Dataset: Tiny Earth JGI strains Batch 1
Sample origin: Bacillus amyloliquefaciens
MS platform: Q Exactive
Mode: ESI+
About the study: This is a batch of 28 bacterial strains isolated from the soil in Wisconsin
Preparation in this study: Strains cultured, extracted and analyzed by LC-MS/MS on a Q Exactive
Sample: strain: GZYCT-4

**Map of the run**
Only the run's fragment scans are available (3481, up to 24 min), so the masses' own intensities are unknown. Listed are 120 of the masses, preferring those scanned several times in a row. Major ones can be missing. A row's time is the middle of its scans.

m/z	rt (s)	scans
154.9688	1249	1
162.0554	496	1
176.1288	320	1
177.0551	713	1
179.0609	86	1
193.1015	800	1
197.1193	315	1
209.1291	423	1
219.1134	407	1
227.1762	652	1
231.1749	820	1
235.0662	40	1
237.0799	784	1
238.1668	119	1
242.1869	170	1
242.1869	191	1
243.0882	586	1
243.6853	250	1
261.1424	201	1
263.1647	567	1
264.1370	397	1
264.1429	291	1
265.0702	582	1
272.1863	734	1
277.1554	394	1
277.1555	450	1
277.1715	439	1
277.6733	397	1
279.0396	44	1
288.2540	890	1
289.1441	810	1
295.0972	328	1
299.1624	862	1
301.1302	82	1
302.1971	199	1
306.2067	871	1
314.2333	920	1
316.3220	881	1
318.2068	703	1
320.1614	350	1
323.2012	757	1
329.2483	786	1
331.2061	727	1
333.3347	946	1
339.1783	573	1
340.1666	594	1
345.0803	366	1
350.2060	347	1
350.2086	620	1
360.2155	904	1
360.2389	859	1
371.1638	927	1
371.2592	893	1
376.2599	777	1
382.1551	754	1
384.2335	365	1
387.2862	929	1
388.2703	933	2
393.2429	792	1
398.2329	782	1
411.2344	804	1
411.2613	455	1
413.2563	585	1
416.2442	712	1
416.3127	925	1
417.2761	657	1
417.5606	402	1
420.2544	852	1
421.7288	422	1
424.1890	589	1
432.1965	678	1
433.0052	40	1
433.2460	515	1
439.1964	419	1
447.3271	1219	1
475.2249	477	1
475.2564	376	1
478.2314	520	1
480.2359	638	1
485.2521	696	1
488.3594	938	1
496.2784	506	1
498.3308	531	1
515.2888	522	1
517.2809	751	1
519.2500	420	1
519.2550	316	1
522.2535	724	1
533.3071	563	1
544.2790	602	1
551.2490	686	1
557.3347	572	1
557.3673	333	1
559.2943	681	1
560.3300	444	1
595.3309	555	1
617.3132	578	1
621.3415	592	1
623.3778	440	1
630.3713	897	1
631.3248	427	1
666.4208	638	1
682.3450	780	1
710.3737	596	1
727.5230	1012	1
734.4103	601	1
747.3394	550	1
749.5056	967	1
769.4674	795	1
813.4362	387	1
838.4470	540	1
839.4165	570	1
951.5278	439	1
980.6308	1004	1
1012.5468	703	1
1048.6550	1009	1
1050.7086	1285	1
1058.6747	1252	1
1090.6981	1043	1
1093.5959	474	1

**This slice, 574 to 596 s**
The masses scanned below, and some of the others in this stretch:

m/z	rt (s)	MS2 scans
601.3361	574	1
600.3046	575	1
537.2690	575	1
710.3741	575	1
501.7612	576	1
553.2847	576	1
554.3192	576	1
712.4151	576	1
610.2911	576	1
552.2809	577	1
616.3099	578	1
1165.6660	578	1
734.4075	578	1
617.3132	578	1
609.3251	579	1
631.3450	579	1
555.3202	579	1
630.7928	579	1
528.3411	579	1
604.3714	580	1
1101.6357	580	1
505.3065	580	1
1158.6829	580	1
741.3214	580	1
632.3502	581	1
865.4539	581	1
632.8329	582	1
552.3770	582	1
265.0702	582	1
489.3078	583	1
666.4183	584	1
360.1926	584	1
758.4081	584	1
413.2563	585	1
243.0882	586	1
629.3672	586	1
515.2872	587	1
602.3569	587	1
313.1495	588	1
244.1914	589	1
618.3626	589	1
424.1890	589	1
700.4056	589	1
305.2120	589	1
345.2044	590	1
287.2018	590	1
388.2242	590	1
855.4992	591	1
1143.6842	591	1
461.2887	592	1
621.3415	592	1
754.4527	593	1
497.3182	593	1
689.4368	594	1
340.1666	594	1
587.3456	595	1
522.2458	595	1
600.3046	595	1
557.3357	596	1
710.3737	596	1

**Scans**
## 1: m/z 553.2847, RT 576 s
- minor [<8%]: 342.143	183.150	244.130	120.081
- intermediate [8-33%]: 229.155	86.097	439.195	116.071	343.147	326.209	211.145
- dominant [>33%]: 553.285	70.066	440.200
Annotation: Tentative composition C27H39N5NaO6+. What was isolated is the M+1 isotope of that ion. Estimated probability 0.53.

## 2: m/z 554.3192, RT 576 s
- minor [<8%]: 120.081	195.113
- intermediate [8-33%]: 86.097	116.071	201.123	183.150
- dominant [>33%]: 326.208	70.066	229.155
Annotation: Ion C26H44N5O8+, likely [M+H]+ of C26H43N5O8; structure open. Estimated probability 0.97. Class: Polypeptides.
Structure candidates for C26H43N5O8 [M+H]+, most likely first:
  CCC(C)C(NC(=O)C1CCCN1C(=O)C1CCCN1C(=O)C(NC(=O)C(N)CC(=O)O)C(C)CC)C(=O)O (in silico): 11%
  other: 89%

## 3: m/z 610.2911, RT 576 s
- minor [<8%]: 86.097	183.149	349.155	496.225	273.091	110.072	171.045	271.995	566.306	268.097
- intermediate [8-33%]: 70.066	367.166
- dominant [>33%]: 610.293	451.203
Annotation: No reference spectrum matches. No formula scored well. By mass alone: 110.072 C5H8N3+, 86.097 C5H12N+.

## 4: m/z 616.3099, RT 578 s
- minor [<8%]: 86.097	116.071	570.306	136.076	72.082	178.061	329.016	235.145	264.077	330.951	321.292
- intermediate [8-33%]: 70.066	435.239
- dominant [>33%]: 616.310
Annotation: Ion C27H43N7NaO8+, likely [M+Na]+ of C27H43N7O8; structure open. Another ion of the same compound would help confirm this. Estimated probability 0.72.

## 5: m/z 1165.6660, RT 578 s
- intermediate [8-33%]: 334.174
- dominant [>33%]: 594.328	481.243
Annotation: Tentative composition C60H90N10NaO12+. Another ion of the same compound would help confirm this. Much of the strong signal is not assigned to this ion.

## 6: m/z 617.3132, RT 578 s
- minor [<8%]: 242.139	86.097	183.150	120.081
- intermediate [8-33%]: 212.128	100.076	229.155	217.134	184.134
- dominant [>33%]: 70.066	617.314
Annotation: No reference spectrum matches. No formula scored well. By mass alone: 100.076 C5H10NO+, 86.097 C5H12N+.

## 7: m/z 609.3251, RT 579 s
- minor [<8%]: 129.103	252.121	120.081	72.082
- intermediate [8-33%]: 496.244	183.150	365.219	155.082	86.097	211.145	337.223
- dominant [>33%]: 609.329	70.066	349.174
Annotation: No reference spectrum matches. No formula scored well. By mass alone: 155.082 C7H11N2O2+, 129.103 C6H13N2O+, 120.081 C8H10N+, 86.097 C5H12N+. Possible markers: 86.097 (leucine or isoleucine immonium).

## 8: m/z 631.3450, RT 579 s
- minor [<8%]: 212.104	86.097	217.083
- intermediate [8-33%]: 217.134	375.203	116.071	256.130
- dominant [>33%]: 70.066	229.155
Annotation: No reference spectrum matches. No formula scored well. By mass alone: 116.071 C5H10NO2+, 86.097 C5H12N+.

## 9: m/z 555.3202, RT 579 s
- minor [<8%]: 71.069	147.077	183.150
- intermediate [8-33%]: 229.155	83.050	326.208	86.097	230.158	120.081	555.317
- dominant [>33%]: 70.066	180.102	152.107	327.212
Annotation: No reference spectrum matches. No formula scored well. By mass alone: 152.107 C9H14NO+, 147.077 C5H11N2O3+, 120.081 C8H10N+, 86.097 C5H12N+, 83.050 C5H7O+. Possible markers: 86.097 (leucine or isoleucine immonium).

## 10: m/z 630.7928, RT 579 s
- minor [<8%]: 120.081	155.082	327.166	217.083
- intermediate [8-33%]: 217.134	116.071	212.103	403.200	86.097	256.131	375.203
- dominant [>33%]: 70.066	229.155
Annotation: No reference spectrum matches. No formula scored well. By mass alone: 155.082 C7H11N2O2+, 120.081 C8H10N+, 116.071 C5H10NO2+, 86.097 C5H12N+.

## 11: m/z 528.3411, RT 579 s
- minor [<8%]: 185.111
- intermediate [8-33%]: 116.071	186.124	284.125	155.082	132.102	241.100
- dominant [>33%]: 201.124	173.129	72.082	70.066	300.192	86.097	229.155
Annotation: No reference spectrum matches. No formula scored well. By mass alone: 173.129 C8H17N2O2+, 155.082 C7H11N2O2+, 132.102 C6H14NO2+, 116.071 C5H10NO2+, 86.097 C5H12N+. Possible markers: 86.097 (leucine or isoleucine immonium).

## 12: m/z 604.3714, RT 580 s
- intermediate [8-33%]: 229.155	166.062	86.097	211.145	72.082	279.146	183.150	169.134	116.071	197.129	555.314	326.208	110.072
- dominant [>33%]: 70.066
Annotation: Tentative composition C31H50N5O7+. Estimated probability 0.59.

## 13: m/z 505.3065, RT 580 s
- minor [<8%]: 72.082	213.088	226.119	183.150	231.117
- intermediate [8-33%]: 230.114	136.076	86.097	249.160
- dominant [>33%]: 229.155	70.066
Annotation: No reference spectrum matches. No formula scored well. By mass alone: 136.076 C8H10NO+, 86.097 C5H12N+. Possible markers: 136.076 (tyrosine immonium).

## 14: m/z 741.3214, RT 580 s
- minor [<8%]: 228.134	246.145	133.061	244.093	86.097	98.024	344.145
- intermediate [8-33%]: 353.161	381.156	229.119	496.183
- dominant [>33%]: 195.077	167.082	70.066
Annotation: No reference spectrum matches. No formula scored well. By mass alone: 167.082 C8H11N2O2+, 98.024 C4H4NO2+, 86.097 C5H12N+.

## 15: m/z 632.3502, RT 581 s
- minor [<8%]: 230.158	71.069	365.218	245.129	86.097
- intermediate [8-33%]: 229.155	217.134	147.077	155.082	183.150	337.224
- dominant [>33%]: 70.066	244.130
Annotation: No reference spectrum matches. No formula scored well. By mass alone: 155.082 C7H11N2O2+, 147.077 C5H11N2O3+.

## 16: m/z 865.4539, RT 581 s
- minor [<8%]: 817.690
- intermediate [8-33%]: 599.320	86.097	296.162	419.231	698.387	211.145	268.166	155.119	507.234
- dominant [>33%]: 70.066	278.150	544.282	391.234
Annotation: Tentative composition C40H65N8O11S+. Estimated probability 0.77.

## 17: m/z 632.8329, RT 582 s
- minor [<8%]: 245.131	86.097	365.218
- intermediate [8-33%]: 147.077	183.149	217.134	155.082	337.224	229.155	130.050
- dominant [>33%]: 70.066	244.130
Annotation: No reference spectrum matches. No formula scored well. By mass alone: 155.082 C7H11N2O2+, 147.077 C5H11N2O3+, 130.050 C5H8NO3+, 86.097 C5H12N+.

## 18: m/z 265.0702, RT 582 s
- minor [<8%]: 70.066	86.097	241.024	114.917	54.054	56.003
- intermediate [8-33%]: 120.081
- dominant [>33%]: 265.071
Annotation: Ion formula C12H10N4NaO2+; adduct and structure open. Another ion of the same compound would help confirm this.

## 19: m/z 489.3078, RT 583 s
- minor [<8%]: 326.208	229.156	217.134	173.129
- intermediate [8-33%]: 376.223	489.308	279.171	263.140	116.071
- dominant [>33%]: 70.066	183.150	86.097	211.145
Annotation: Ion C26H41N4O5+, likely [M+H]+ of C26H40N4O5; structure open. Estimated probability 0.96. Class: Polypeptides.
Structure candidates for C26H40N4O5 [M+H]+, most likely first:
  CCC(C)C(NC(=O)C(NC(=O)C1CCCN1C(=O)C(N)Cc1ccccc1)C(C)CC)C(=O)O (in silico): 8%
  CCC(C)C(NC(=O)C1CCCN1C(=O)C(N)Cc1ccccc1)C(=O)NC(CC(C)C)C(=O)O (in silico): 4%
  CCC(C)C(NC(=O)C(CC(C)C)NC(=O)C1CCCN1C(=O)C(N)Cc1ccccc1)C(=O)O (in silico): 3%
  other: 85%

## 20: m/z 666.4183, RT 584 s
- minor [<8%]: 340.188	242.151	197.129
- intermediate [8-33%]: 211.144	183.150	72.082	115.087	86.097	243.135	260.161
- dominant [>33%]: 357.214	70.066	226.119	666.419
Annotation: Ion C32H56N7O8+, likely [M+H]+ of C32H55N7O8; structure open. Estimated probability 0.98.

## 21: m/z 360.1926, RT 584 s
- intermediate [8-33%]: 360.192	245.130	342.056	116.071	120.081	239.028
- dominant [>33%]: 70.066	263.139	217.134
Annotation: Tentatively Pro-Pro-Phe, O=C(O)C(Cc1ccccc1)NC(=O)C1CCCN1C(=O)C1CCCN1 or a related isomer (C19H25N3O4, [M+H]+). Estimated probability 0.52. Class: Polypeptides.
Structure candidates for C19H25N3O4 [M+H]+, most likely first:
  Pro-Pro-Phe, O=C(O)C(Cc1ccccc1)NC(=O)C1CCCN1C(=O)C1CCCN1: 34%
  Pro-Phe-Pro, O=C(NC(Cc1ccccc1)C(=O)N1CCCC1C(=O)O)C1CCCN1: 4%
  other: 62%

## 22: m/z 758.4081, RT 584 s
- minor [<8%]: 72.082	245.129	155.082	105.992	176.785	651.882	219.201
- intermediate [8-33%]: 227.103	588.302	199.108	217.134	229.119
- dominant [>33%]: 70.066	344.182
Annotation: Ion C37H56N7O10+, likely [M+H]+ of C37H55N7O10; structure open. Estimated probability 0.95. Class: Carboxylic acids and derivatives.
Structure candidates for C37H55N7O10 [M+H]+, most likely first:
  CC(NC(=O)C(N)C(C)C)C(=O)N1CCCC1C(=O)NC(Cc1ccccc1)C(=O)N1CCCC1C(=O)NC(CCC(=O)O)C(=O)NC(C(=O)O)C(C)C (in silico): 19%
  other: 81%

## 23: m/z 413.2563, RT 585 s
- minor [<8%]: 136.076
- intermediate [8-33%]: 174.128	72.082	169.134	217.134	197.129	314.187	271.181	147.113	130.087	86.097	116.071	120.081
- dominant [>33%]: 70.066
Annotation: Tentative composition C23H33N4O3+. Estimated probability 0.51.

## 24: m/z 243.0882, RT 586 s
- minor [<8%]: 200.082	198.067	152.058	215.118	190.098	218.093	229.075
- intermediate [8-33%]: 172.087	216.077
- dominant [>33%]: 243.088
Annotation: Putatively lumichrome (C12H10N4O2, [M+H]+): Cc1cc2nc3[nH]c(=O)[nH]c(=O)c3nc2cc1C A positional isomer or stereoisomer could give the same spectrum.

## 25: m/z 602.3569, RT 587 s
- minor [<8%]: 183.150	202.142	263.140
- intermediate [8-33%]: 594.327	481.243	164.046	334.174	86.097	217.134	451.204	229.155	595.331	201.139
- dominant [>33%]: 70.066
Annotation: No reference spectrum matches. No formula scored well. By mass alone: 86.097 C5H12N+. Possible markers: 86.097 (leucine or isoleucine immonium).

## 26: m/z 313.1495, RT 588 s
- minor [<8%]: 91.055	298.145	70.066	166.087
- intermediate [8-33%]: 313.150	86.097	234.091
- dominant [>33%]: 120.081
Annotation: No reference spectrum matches. No formula scored well. By mass alone: 166.087 C9H12NO2+, 120.081 C8H10N+, 91.055 C7H7+, 86.097 C5H12N+. Possible markers: 120.081 (phenylalanine immonium), 86.097 (leucine or isoleucine immonium).

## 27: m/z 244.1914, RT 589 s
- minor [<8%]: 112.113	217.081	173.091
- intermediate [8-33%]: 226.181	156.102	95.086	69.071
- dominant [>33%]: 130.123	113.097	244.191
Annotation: Ion C13H26NO3+, likely [M+H]+ of C13H25NO3; structure open. Estimated probability 0.98.
Structure candidates for C13H25NO3 [M+H]+, most likely first:
  6-hydroxy-N-(6-oxoheptyl)hexanamide, CC(=O)CCCCCNC(=O)CCCCCO: 50%
  other: 50%

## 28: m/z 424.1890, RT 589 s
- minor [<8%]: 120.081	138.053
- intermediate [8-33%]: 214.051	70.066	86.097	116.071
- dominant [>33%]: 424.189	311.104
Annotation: Ion C18H31N3NaO5S+, likely [M+Na]+ of C18H31N3O5S; structure open. Estimated probability 0.87.

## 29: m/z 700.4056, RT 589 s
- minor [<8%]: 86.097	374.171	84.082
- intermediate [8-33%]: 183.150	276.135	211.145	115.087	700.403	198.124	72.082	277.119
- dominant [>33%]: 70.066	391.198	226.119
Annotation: Ion C35H54N7O8+, likely [M+H]+ of C35H53N7O8; structure open. Estimated probability 0.81.

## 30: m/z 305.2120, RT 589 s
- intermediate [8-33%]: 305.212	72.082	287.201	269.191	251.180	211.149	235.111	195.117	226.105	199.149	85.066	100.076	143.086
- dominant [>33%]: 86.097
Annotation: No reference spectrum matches. No formula scored well. Neutral losses: H2O to 287.201, 2 H2O to 269.191, 3 H2O to 251.180. By mass alone: 143.086 C11H11+, 100.076 C5H10NO+, 86.097 C5H12N+, 85.066 C5H9O+. Possible markers: 86.097 (leucine or isoleucine immonium).

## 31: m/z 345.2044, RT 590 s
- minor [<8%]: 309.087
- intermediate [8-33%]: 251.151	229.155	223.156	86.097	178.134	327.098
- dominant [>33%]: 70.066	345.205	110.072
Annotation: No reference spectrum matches. No formula scored well. By mass alone: 110.072 C5H8N3+, 86.097 C5H12N+. Possible markers: 110.072 (histidine immonium).

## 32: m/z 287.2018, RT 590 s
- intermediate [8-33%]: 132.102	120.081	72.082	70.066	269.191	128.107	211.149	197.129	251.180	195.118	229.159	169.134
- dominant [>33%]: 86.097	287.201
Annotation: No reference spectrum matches. No formula scored well. Neutral losses: H2O to 269.191, 2 H2O to 251.180. By mass alone: 86.097 C5H12N+. Possible markers: 86.097 (leucine or isoleucine immonium).

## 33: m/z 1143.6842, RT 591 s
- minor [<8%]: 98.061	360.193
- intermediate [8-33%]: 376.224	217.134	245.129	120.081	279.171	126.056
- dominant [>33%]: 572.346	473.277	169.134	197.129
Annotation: Ion formula C60H91N10O12+; adduct and structure open. Estimated probability 0.95.

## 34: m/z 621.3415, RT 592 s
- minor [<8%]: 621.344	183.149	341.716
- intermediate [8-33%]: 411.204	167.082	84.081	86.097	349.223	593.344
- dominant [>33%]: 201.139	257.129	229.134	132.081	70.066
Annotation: Ion C33H45N6O6+, likely [M+H]+ of C33H44N6O6; structure open. Estimated probability 0.96.

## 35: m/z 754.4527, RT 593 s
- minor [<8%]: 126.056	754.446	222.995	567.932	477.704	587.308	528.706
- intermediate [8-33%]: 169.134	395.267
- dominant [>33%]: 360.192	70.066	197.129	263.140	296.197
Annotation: Ion C39H60N7O8+, likely [M+H]+ of C39H59N7O8; structure open. Estimated probability 0.97. Class: Polypeptides.
Structure candidates for C39H59N7O8 [M+H]+, most likely first:
  CC(C)C(NC(=O)C1CCCN1)C(=O)NC(C(=O)NC(C(=O)N1CCCC1C(=O)N1CCCC1C(=O)NC(Cc1ccccc1)C(=O)O)C(C)C)C(C)C (in silico): 8%
  CC(C)C(N)C(=O)N1CCCC1C(=O)NC(C(=O)NC(C(=O)N1CCCC1C(=O)N1CCCC1C(=O)NC(Cc1ccccc1)C(=O)O)C(C)C)C(C)C (in silico): 4%
  other: 88%

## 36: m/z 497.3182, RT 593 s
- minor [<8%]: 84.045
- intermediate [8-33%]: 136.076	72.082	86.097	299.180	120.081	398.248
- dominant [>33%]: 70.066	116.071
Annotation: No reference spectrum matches. No formula scored well. By mass alone: 136.076 C8H10NO+, 120.081 C8H10N+, 116.071 C5H10NO2+, 86.097 C5H12N+. Possible markers: 136.076 (tyrosine immonium), 86.097 (leucine or isoleucine immonium).

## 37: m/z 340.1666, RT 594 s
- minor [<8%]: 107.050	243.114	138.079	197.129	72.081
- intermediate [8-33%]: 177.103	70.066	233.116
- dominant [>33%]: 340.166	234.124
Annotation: Best formula C19H21N3O3 as [M+H]+; not identified further.

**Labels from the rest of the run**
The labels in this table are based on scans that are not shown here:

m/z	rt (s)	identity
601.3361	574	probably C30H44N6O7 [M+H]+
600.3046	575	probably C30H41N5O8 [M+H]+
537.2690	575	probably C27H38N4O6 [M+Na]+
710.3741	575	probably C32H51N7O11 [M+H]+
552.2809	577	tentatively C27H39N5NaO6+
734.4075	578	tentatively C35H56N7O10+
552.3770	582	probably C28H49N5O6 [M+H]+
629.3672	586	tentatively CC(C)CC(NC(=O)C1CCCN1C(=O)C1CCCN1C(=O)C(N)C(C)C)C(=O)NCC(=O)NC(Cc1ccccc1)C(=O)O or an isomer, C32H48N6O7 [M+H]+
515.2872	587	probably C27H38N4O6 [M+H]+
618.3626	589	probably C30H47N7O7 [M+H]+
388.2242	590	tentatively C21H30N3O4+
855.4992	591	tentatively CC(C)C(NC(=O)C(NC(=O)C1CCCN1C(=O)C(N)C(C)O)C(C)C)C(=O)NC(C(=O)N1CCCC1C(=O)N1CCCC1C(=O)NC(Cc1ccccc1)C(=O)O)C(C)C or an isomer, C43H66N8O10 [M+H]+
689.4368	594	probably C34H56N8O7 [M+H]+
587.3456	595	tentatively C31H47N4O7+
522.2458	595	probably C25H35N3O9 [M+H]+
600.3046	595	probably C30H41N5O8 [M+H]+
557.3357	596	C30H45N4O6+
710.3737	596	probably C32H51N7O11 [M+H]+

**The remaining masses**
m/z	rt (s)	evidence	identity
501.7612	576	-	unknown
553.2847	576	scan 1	perhaps an isotope peak of C27H39N5NaO6+
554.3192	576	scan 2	probably C26H43N5O8 [M+H]+
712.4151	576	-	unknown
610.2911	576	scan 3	unknown
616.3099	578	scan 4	probably C27H43N7O8 [M+Na]+
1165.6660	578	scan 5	tentatively C60H90N10NaO12+ (the spectrum may be mixed)
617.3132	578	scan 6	unknown
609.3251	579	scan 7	unknown
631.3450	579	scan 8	unknown
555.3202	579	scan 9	unknown
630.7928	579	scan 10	unknown
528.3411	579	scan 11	unknown
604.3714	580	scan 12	tentatively C31H50N5O7+
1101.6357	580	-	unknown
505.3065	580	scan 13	unknown
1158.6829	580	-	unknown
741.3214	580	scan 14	unknown
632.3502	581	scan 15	unknown
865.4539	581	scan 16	tentatively C40H65N8O11S+
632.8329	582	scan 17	unknown
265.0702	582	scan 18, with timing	probably [M+Na]+ of the molecule that gives 243.0882 (putatively lumichrome)
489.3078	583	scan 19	probably C26H40N4O5 [M+H]+
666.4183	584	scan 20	probably C32H55N7O8 [M+H]+
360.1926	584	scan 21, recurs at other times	tentatively Pro-Pro-Phe or an isomer, C19H25N3O4 [M+H]+ (perhaps background, or a peak's tail)
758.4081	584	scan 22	probably C37H55N7O10 [M+H]+
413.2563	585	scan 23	tentatively C23H33N4O3+
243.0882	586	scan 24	putatively lumichrome, C12H10N4O2 [M+H]+
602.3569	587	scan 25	unknown
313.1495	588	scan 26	unknown
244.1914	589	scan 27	probably C13H25NO3 [M+H]+
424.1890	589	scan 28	probably C18H31N3O5S [M+Na]+
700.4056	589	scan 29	probably C35H53N7O8 [M+H]+
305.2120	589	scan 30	unknown
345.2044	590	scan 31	unknown
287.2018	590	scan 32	unknown
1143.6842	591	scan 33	C60H91N10O12+
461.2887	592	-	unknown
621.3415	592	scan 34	probably C33H44N6O6 [M+H]+
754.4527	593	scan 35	probably C39H59N7O8 [M+H]+
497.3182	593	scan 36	unknown
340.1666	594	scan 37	probably C19H21N3O3 [M+H]+

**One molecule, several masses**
- At 586 s, 2 masses probably come from one molecule, putatively lumichrome (C12H10N4O2): 243.0882 [M+H]+ and 265.0702 [M+Na]+.